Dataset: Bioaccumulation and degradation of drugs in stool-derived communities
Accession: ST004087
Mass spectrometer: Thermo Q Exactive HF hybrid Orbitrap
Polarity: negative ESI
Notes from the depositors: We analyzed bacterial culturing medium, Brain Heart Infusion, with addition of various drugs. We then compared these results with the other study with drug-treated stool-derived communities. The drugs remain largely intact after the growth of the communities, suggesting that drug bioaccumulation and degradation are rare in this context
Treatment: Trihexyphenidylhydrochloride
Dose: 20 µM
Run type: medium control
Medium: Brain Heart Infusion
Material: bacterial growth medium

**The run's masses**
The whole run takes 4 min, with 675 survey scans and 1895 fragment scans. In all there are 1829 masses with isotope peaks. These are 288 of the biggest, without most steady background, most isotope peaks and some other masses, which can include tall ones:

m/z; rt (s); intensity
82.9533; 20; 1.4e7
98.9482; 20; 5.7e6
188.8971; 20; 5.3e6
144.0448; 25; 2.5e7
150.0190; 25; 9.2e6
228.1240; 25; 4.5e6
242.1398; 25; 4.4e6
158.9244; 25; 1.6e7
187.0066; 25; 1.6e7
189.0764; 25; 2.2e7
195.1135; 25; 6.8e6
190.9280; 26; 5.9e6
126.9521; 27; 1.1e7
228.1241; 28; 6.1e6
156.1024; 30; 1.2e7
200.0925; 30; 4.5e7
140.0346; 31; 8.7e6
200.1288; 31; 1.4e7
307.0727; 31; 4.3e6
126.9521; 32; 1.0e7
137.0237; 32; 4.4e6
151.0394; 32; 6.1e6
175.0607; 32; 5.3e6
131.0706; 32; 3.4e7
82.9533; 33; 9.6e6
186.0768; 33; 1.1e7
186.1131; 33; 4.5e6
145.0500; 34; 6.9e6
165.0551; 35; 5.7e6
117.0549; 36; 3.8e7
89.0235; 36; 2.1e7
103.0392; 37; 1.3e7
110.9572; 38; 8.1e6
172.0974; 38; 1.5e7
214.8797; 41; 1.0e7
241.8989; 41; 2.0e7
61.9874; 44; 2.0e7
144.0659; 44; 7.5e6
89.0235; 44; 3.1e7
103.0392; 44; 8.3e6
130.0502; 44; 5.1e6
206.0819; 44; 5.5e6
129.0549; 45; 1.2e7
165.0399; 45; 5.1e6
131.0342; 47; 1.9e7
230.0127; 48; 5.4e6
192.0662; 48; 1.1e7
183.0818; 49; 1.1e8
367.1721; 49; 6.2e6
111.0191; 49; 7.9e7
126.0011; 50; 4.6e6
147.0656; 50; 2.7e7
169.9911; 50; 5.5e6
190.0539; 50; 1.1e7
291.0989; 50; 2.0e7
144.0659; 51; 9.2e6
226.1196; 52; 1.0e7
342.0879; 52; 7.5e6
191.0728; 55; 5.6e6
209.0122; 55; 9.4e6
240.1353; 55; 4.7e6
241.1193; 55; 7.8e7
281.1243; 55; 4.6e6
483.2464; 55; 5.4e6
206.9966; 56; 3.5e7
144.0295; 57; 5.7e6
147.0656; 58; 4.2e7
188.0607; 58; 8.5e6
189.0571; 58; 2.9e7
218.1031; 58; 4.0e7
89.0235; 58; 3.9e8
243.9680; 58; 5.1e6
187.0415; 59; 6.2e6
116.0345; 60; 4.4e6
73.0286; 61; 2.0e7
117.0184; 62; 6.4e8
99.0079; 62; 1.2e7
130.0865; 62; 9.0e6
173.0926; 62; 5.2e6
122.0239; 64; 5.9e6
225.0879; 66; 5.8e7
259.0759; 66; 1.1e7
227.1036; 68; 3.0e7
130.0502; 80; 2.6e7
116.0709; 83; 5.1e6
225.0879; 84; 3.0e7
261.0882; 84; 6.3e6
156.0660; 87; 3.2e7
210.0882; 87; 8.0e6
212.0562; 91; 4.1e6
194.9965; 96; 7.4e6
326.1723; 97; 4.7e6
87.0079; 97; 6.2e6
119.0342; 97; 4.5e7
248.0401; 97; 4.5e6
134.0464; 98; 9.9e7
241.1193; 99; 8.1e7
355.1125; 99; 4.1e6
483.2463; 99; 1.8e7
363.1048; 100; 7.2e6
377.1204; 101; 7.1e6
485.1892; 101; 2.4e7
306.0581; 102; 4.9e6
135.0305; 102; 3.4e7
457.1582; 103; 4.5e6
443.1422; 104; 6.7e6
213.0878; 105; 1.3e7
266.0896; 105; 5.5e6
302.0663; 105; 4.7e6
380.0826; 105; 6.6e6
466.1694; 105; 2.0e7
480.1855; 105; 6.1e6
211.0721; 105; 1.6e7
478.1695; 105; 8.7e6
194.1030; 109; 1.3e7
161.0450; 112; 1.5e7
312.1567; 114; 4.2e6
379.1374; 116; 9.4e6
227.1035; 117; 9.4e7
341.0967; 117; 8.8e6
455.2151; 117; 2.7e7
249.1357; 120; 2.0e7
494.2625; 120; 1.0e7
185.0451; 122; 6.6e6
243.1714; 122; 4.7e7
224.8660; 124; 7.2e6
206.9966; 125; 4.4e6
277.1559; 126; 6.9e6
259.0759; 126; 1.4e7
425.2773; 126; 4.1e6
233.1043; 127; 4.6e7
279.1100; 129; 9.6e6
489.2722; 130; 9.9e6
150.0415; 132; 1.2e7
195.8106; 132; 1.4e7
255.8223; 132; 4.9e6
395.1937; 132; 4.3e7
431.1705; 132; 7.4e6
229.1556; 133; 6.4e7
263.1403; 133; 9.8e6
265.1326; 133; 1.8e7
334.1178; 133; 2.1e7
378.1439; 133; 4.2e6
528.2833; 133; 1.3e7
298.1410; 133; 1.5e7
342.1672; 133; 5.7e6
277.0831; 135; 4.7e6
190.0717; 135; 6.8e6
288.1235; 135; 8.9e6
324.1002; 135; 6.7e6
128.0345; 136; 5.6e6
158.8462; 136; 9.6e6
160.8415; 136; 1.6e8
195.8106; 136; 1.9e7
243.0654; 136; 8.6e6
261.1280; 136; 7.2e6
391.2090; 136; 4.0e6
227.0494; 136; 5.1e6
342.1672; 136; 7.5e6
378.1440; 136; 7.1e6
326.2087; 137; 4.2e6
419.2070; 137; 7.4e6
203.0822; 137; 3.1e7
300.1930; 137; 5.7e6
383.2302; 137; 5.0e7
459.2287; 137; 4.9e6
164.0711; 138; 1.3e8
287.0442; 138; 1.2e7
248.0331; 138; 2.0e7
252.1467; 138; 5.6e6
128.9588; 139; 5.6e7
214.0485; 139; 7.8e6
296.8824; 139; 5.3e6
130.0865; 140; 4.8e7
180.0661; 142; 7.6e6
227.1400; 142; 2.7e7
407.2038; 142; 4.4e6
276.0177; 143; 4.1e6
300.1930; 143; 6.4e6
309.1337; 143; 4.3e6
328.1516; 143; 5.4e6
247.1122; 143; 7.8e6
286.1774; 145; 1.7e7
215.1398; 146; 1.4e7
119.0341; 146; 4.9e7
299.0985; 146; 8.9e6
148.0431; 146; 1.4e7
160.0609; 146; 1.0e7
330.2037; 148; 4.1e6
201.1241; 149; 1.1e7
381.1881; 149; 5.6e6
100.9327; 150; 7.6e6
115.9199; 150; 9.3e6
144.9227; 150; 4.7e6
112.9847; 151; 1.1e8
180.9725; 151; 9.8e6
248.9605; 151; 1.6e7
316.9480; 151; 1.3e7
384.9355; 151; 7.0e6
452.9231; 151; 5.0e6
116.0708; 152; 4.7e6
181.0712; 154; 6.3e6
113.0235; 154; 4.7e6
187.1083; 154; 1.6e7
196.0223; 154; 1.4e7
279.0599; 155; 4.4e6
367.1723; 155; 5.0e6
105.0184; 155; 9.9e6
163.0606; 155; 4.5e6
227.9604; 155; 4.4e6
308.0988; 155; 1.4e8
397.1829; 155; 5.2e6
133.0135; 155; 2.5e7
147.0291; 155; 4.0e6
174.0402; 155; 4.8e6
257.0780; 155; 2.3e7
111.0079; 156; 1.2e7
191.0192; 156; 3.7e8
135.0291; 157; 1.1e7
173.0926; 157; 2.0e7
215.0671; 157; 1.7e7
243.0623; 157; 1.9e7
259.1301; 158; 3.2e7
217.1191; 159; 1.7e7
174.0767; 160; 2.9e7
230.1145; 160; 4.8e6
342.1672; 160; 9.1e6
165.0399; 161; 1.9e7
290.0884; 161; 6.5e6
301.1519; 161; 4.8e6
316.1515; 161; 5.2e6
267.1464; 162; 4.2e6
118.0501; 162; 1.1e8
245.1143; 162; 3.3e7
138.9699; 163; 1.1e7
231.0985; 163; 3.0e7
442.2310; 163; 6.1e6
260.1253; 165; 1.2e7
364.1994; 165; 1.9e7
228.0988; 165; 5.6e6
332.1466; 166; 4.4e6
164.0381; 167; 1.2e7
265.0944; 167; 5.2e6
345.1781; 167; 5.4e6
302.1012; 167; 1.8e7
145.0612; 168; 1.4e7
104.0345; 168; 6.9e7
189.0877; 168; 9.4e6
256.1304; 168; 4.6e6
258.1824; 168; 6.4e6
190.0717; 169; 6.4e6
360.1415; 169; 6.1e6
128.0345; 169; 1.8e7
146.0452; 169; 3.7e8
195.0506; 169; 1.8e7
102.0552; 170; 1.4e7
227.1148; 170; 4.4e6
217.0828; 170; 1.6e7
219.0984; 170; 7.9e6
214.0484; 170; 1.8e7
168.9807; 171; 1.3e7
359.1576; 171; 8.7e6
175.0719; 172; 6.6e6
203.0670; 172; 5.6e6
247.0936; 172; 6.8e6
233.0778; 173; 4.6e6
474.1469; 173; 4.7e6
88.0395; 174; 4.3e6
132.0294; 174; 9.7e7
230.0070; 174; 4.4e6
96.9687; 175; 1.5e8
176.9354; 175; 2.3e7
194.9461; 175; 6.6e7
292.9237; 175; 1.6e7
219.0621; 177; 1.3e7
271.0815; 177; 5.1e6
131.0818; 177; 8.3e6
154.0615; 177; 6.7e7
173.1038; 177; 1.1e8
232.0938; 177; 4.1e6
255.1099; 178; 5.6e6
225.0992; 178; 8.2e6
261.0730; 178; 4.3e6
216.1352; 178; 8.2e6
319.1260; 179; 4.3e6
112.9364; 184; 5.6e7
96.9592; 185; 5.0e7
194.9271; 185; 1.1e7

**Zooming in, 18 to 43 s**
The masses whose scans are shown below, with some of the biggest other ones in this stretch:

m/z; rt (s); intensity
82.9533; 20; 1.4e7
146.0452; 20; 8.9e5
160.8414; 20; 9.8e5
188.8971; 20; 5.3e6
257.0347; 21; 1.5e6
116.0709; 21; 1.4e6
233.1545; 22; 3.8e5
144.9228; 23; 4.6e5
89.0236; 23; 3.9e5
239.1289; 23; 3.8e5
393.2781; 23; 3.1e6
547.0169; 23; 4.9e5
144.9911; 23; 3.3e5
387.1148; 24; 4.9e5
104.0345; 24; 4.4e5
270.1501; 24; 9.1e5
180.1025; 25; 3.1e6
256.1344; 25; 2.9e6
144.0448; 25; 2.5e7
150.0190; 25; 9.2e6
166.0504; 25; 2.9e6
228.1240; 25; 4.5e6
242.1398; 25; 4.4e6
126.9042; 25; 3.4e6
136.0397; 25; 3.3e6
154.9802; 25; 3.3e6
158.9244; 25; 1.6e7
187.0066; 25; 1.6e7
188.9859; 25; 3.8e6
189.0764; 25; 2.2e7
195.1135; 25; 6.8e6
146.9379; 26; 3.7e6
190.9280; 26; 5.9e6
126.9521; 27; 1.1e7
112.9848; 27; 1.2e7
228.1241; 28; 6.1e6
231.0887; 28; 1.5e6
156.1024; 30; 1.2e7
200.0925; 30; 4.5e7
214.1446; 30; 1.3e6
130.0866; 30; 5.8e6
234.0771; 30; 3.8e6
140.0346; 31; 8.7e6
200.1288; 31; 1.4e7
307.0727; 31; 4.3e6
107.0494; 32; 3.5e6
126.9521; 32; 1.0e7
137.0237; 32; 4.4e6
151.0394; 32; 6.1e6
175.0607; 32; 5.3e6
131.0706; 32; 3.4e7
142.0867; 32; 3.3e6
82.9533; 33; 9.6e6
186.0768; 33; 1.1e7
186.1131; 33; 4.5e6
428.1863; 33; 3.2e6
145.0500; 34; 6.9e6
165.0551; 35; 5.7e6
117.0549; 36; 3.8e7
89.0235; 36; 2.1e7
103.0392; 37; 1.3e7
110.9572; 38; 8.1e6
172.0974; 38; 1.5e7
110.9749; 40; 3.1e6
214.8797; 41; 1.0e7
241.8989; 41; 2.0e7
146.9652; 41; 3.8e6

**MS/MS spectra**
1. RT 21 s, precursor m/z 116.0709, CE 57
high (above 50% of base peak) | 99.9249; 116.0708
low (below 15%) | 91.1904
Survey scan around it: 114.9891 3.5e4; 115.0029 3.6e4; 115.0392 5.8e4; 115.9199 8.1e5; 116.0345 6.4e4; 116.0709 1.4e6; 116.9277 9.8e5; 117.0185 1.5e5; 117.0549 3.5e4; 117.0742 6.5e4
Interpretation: The ion is C5H10NO2-. This scan alone may not settle the call.

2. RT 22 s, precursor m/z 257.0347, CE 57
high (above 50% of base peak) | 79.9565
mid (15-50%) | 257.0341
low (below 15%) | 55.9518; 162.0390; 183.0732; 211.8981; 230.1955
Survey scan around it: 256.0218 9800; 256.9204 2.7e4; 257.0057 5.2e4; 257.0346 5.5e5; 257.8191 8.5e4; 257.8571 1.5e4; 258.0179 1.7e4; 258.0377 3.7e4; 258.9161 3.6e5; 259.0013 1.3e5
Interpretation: Reads as inorganic or metal-containing ion.

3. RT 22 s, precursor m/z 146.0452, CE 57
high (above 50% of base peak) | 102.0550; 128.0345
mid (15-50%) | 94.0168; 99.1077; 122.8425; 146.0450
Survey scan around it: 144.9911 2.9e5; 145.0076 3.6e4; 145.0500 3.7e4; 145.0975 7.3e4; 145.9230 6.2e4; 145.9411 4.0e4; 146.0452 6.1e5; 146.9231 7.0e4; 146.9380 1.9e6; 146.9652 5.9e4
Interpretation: Likely glutamic acid, NC(CCC(=O)O)C(=O)O or a close isomer (C5H9NO4, [M-H]-).
Chance of each structure for C5H9NO4 [M-H]-:
  0.48 glutamic acid, NC(CCC(=O)O)C(=O)O
  0.06 threo-beta-Methylaspartic acid, CC(C(=O)O)C(N)C(=O)O
  0.04 3-Aminopentanedioic acid, NC(CC(=O)O)CC(=O)O
  0.42 other
Annotated peaks:
  102.0550 C4H8NO2- (loss of CO2)
  128.0345 C5H6NO3- (loss of H2O)
  146.0450 C5H8NO4- (precursor)

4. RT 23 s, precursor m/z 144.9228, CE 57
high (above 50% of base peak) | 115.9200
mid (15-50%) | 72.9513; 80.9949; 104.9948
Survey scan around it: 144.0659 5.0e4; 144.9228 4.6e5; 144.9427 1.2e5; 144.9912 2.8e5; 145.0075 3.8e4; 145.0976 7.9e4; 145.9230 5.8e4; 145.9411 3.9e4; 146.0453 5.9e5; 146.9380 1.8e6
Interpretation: Reads as inorganic or metal-containing ion. This scan alone may not settle the call. The spectrum may be mixed.

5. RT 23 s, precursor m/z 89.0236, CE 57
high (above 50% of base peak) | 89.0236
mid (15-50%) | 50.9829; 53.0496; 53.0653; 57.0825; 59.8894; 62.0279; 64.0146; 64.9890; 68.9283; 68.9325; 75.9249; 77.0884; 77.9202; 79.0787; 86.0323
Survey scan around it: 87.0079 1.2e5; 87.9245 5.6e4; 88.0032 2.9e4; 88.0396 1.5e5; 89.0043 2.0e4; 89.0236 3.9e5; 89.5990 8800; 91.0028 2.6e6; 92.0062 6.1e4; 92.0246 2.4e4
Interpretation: Ion formula probably C3H5O3-. This scan alone may not settle the call. Some main peaks are unassigned, so the spectrum may be mixed.

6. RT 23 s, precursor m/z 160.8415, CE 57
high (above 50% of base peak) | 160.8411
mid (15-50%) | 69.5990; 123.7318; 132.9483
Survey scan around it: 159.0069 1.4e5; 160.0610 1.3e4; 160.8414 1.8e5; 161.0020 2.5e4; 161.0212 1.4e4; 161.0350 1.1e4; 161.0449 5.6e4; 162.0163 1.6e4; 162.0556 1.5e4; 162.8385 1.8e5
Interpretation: Reads as inorganic or metal-containing ion. This scan alone may not settle the call.

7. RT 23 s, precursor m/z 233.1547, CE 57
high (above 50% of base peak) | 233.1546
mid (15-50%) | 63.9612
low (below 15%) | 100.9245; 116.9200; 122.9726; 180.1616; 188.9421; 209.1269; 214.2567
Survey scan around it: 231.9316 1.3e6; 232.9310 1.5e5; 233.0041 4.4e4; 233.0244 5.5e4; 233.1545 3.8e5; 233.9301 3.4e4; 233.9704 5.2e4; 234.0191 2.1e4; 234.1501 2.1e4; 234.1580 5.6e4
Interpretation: Ion formula probably C15H21O2-. This scan alone may not settle the call.

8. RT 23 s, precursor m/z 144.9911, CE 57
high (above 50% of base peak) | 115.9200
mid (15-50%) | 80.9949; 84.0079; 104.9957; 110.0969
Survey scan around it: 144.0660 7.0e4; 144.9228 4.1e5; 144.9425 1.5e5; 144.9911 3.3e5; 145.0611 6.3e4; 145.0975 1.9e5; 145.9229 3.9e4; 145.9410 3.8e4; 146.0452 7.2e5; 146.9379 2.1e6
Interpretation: Ion formula probably C3HF4O2-. Some main peaks are unassigned, so the spectrum may be mixed. The spectrum may be mixed.

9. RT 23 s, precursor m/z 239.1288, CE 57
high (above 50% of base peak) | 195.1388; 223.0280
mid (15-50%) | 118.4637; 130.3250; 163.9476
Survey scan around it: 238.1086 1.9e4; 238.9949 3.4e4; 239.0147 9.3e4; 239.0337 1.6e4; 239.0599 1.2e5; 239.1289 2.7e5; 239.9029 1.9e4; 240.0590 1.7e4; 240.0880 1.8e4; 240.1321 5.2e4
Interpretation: The ion is C13H19O4-. This scan alone may not settle the call. Some main peaks are unassigned, so the spectrum may be mixed. The spectrum may be mixed.

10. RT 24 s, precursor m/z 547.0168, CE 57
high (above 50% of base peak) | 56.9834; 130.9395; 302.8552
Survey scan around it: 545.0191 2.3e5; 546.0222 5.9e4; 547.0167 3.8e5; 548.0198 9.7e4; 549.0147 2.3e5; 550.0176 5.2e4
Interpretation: Ion formula probably C20H19O14S2-. This ion alone may not settle the call. Some main peaks are unassigned, so the spectrum may be mixed.

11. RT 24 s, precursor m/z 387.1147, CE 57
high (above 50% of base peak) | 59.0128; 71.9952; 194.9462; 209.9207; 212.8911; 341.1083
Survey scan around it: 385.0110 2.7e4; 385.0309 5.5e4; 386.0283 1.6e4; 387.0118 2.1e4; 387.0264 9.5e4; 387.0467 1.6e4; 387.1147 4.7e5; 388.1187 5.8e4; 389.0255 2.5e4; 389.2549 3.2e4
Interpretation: Ion formula probably C13H23O13-. Some main peaks are unassigned, so the spectrum may be mixed.

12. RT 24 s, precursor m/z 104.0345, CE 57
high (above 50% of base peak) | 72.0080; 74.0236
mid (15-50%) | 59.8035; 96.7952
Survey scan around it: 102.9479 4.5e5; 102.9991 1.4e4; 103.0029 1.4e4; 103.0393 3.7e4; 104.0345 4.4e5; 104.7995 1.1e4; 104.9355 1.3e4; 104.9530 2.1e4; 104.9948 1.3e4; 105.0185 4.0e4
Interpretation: Tentatively SERINE, NC(CO)C(=O)O (C3H7NO3, [M-H]-). This scan alone may not settle the call.
Chance of each structure for C3H7NO3 [M-H]-:
  0.69 SERINE, NC(CO)C(=O)O
  0.08 2,3-dihydroxypropanamide, NC(=O)C(O)CO
  0.23 other
Annotated peaks:
  72.0080 C2H2NO2- (loss of CH4O)
  74.0236 C2H4NO2- (loss of CH2O)

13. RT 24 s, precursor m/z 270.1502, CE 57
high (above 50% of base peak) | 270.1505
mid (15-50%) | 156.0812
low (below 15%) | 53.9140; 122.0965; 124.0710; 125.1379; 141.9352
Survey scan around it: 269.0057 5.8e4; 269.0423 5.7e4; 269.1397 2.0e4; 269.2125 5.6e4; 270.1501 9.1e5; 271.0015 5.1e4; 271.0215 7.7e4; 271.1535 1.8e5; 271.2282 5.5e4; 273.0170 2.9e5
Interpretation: Ion formula probably C17H20NO2-. This scan alone may not settle the call.
Annotated peaks:
  122.0965 C8H12N-
  156.0812 C11H10N-
  270.1505 C17H20NO2- (precursor)

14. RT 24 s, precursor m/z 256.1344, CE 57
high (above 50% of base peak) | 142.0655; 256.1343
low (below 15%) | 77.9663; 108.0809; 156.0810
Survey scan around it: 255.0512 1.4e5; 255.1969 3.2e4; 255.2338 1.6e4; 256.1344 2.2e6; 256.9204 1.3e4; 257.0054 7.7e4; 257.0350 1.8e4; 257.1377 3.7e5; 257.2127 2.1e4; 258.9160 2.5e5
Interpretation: Ion formula probably C16H18NO2-.
Annotated peaks:
  108.0809 C7H10N-
  142.0655 C10H8N-
  256.1343 C16H18NO2- (precursor)

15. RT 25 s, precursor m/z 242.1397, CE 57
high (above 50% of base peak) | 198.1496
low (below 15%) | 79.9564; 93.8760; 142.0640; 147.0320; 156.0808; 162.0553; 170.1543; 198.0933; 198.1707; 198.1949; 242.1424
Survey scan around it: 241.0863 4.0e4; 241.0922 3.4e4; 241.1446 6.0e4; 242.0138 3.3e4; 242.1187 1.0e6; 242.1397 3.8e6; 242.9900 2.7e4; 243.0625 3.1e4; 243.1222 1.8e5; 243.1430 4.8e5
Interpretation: Ion formula probably C12H20NO4-.
Annotated peaks:
  162.0553 C9H8NO2-
  170.1543 C10H20NO- (loss of C2O3)
  198.1496 C11H20NO2- (loss of CO2)

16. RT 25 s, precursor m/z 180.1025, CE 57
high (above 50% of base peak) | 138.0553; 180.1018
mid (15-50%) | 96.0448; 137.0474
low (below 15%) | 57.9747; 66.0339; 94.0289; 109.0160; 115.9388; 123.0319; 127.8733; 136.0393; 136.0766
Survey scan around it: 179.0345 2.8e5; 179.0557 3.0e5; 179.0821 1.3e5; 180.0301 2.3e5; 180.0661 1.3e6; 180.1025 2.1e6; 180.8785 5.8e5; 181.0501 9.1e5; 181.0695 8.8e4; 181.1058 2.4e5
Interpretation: C10H14NO2-; most likely C10H15NO2 as [M-H]-. No structure assigned.
Annotated peaks:
  66.0339 C4H4N-
  94.0289 C5H4NO- (loss of C5H10O)
  96.0448 C5H6NO- (loss of C5H8O)
  136.0393 C7H6NO2- (loss of C3H8)
  136.0766 C8H10NO- (loss of C2H4O)
  138.0553 C7H8NO2- (loss of C3H6)
  180.1018 C10H14NO2- (precursor)

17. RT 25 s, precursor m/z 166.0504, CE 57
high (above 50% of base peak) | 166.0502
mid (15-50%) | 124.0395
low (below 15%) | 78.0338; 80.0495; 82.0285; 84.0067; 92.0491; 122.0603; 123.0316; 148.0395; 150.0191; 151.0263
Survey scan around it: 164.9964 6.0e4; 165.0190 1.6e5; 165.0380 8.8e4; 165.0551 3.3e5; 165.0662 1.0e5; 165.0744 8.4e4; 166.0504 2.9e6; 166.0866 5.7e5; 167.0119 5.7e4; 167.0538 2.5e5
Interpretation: C8H8NO3-; most likely C8H9NO3 as [M-H]-. No structure assigned.
Annotated peaks:
  78.0338 C5H4N- (loss of C3H4O3)
  80.0495 C5H6N- (loss of C3H2O3)
  82.0285 C4H4NO- (loss of C4H4O2)
  92.0491 C6H6N- (loss of C2H2O3)
  122.0603 C7H8NO- (loss of CO2)
  124.0395 C6H6NO2- (loss of C2H2O)
  148.0395 C8H6NO2- (loss of H2O)
  150.0191 C7H4NO3- (loss of CH4)
  166.0502 C8H8NO3- (precursor)

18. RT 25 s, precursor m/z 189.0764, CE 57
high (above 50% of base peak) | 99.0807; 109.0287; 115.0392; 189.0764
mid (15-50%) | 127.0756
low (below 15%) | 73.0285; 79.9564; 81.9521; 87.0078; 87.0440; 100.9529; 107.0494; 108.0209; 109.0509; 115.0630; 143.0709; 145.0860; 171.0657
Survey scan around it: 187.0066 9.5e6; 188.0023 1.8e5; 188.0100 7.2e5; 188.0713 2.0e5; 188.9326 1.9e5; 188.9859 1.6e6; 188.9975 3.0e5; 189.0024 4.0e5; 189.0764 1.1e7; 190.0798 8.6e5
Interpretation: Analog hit: 2-Isopropylmalic acid | CC(C)C(O)(CC(=O)O)C(=O)O | [M-H]- | delta +14.0157 | +CH2. That gives C8H14O5 ([M-H]-). The formula is firmer than the structure.
Annotated peaks:
  73.0285 C3H5O2-
  99.0807 C6H11O- (loss of C2H2O4)
  115.0392 C5H7O3- (loss of C3H6O2)
  127.0756 C7H11O2- (loss of CH2O3)
  145.0860 C7H13O3- (loss of CO2)
  171.0657 C8H11O4- (loss of H2O)
  189.0764 C8H13O5- (precursor)

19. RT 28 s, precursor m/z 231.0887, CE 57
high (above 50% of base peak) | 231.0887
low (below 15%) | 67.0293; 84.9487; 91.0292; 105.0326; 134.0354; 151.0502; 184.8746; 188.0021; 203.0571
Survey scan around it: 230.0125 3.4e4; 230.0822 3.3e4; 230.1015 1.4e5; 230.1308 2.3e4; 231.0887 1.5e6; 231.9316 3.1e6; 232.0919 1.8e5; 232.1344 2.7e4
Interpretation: Ion formula probably C11H11N4O2-.
Chance of each structure for C11H12N4O2 [M-H]-:
  0.20 O=C1NC(=Cc2c[nH]cn2)C(=O)N2CCCC12 (in silico)
  0.80 other
Annotated peaks:
  67.0293 C3H3N2-
  91.0292 C5H3N2-
  134.0354 C6H4N3O- (loss of C5H7NO)
  151.0502 C7H7N2O2- (loss of C4H4N2)
  203.0571 C9H7N4O2- (loss of C2H4)
  231.0887 C11H11N4O2- (precursor)

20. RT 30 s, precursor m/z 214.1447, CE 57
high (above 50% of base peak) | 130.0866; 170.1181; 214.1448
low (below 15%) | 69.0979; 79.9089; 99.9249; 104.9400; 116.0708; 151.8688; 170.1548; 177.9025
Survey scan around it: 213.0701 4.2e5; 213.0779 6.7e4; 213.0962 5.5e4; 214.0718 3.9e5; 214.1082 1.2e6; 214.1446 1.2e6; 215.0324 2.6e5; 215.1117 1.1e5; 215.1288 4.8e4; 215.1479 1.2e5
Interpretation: C11H20NO3-; most likely C11H21NO3 as [M-H]-. No structure assigned.
Annotated peaks:
  116.0708 C5H10NO2- (loss of C6H10O)
  130.0866 C6H12NO2- (loss of C5H8O)
  170.1181 C9H16NO2- (loss of C2H4O)
  170.1548 C10H20NO- (loss of CO2)
  214.1448 C11H20NO3- (precursor)

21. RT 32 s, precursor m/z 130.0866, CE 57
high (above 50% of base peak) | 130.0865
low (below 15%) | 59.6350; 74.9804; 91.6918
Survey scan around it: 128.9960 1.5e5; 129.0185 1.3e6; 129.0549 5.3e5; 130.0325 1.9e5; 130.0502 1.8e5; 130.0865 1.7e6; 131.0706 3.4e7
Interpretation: Ion formula probably C6H12NO2-. This scan alone may not settle the call.

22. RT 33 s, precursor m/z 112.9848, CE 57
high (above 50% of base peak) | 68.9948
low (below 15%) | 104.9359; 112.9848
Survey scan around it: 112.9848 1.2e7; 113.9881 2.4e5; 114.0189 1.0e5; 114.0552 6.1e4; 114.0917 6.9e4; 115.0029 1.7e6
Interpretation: Likely Trifluoroacetic acid, O=C(O)C(F)(F)F (C2HF3O2, [M-H]-). This scan alone may not settle the call.
Chance of each structure for C2HF3O2 [M-H]-:
  0.78 Trifluoroacetic acid, O=C(O)C(F)(F)F
  0.22 other
Annotated peaks:
  68.9948 CF3- (loss of CO2)
  112.9848 C2F3O2- (precursor)

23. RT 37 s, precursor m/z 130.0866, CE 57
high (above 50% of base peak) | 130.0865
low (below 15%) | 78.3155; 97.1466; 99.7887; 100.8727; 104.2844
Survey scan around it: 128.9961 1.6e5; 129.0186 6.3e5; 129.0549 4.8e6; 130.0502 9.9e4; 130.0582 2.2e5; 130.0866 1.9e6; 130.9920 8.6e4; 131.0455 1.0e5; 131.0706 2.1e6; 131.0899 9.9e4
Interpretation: The ion is C6H12NO2-. This scan alone may not settle the call.

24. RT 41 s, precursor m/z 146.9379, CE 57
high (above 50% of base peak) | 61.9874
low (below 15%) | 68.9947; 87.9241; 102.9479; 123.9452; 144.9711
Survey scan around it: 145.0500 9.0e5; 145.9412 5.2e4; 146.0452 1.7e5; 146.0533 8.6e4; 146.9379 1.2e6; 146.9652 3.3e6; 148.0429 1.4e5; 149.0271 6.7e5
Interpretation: Reads as inorganic or metal-containing ion. This scan alone may not settle the call. The spectrum may be mixed.

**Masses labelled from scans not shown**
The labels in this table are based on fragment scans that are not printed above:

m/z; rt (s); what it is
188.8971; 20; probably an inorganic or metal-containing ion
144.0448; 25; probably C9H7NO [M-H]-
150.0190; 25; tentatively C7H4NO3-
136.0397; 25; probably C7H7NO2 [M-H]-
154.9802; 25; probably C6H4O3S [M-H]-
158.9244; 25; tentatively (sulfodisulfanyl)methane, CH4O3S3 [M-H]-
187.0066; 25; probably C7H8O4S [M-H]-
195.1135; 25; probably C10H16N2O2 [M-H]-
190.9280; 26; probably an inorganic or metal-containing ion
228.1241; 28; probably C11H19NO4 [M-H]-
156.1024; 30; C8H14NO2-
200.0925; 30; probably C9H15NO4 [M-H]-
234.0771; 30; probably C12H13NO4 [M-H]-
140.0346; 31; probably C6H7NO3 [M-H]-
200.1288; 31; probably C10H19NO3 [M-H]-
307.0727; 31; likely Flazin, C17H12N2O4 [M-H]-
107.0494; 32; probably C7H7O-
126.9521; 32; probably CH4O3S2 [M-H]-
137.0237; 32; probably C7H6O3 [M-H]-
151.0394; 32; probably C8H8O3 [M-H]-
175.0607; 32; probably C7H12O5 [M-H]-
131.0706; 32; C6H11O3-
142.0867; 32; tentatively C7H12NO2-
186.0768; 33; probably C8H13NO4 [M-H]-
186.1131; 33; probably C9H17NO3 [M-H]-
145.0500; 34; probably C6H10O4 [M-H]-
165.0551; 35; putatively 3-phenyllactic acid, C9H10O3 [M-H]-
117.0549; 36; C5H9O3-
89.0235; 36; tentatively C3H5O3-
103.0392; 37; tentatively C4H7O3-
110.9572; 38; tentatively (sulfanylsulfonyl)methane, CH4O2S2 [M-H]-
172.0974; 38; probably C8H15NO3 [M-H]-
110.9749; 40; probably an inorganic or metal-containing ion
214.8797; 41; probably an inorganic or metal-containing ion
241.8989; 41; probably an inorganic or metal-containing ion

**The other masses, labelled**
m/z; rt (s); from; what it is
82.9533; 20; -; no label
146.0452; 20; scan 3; likely glutamic acid or an isomer, C5H9NO4 [M-H]-
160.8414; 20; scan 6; probably an inorganic or metal-containing ion
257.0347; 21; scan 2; probably an inorganic or metal-containing ion
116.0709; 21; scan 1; probably C5H10NO2-
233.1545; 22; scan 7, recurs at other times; tentatively C15H21O2- (perhaps background, or a peak's tail)
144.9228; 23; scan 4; probably an inorganic or metal-containing ion
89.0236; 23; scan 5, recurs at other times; tentatively C3H5O3- (the spectrum may be mixed) (perhaps background, or a peak's tail)
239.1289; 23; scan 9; probably C13H19O4- (the spectrum may be mixed)
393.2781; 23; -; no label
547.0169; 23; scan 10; tentatively C20H19O14S2- (the spectrum may be mixed)
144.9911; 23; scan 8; tentatively C3HF4O2- (the spectrum may be mixed)
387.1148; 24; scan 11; tentatively C13H23O13- (the spectrum may be mixed)
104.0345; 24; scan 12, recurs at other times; tentatively SERINE, C3H7NO3 [M-H]- (perhaps background, or a peak's tail)
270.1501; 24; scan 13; tentatively C17H20NO2-
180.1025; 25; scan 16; probably C10H15NO2 [M-H]-
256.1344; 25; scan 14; tentatively C16H18NO2-
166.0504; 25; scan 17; probably C8H9NO3 [M-H]-
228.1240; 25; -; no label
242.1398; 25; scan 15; tentatively C12H20NO4-
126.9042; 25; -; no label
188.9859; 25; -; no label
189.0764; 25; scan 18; probably C8H14O5 [M-H]-
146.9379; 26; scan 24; probably an inorganic or metal-containing ion
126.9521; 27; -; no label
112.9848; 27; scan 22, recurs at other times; likely Trifluoroacetic acid, C2HF3O2 [M-H]-, usually a lab contaminant (perhaps background, or a peak's tail)
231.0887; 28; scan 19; tentatively C11H11N4O2-
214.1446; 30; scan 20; probably C11H21NO3 [M-H]-
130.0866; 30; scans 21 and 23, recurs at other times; tentatively C6H12NO2- (perhaps background, or a peak's tail)
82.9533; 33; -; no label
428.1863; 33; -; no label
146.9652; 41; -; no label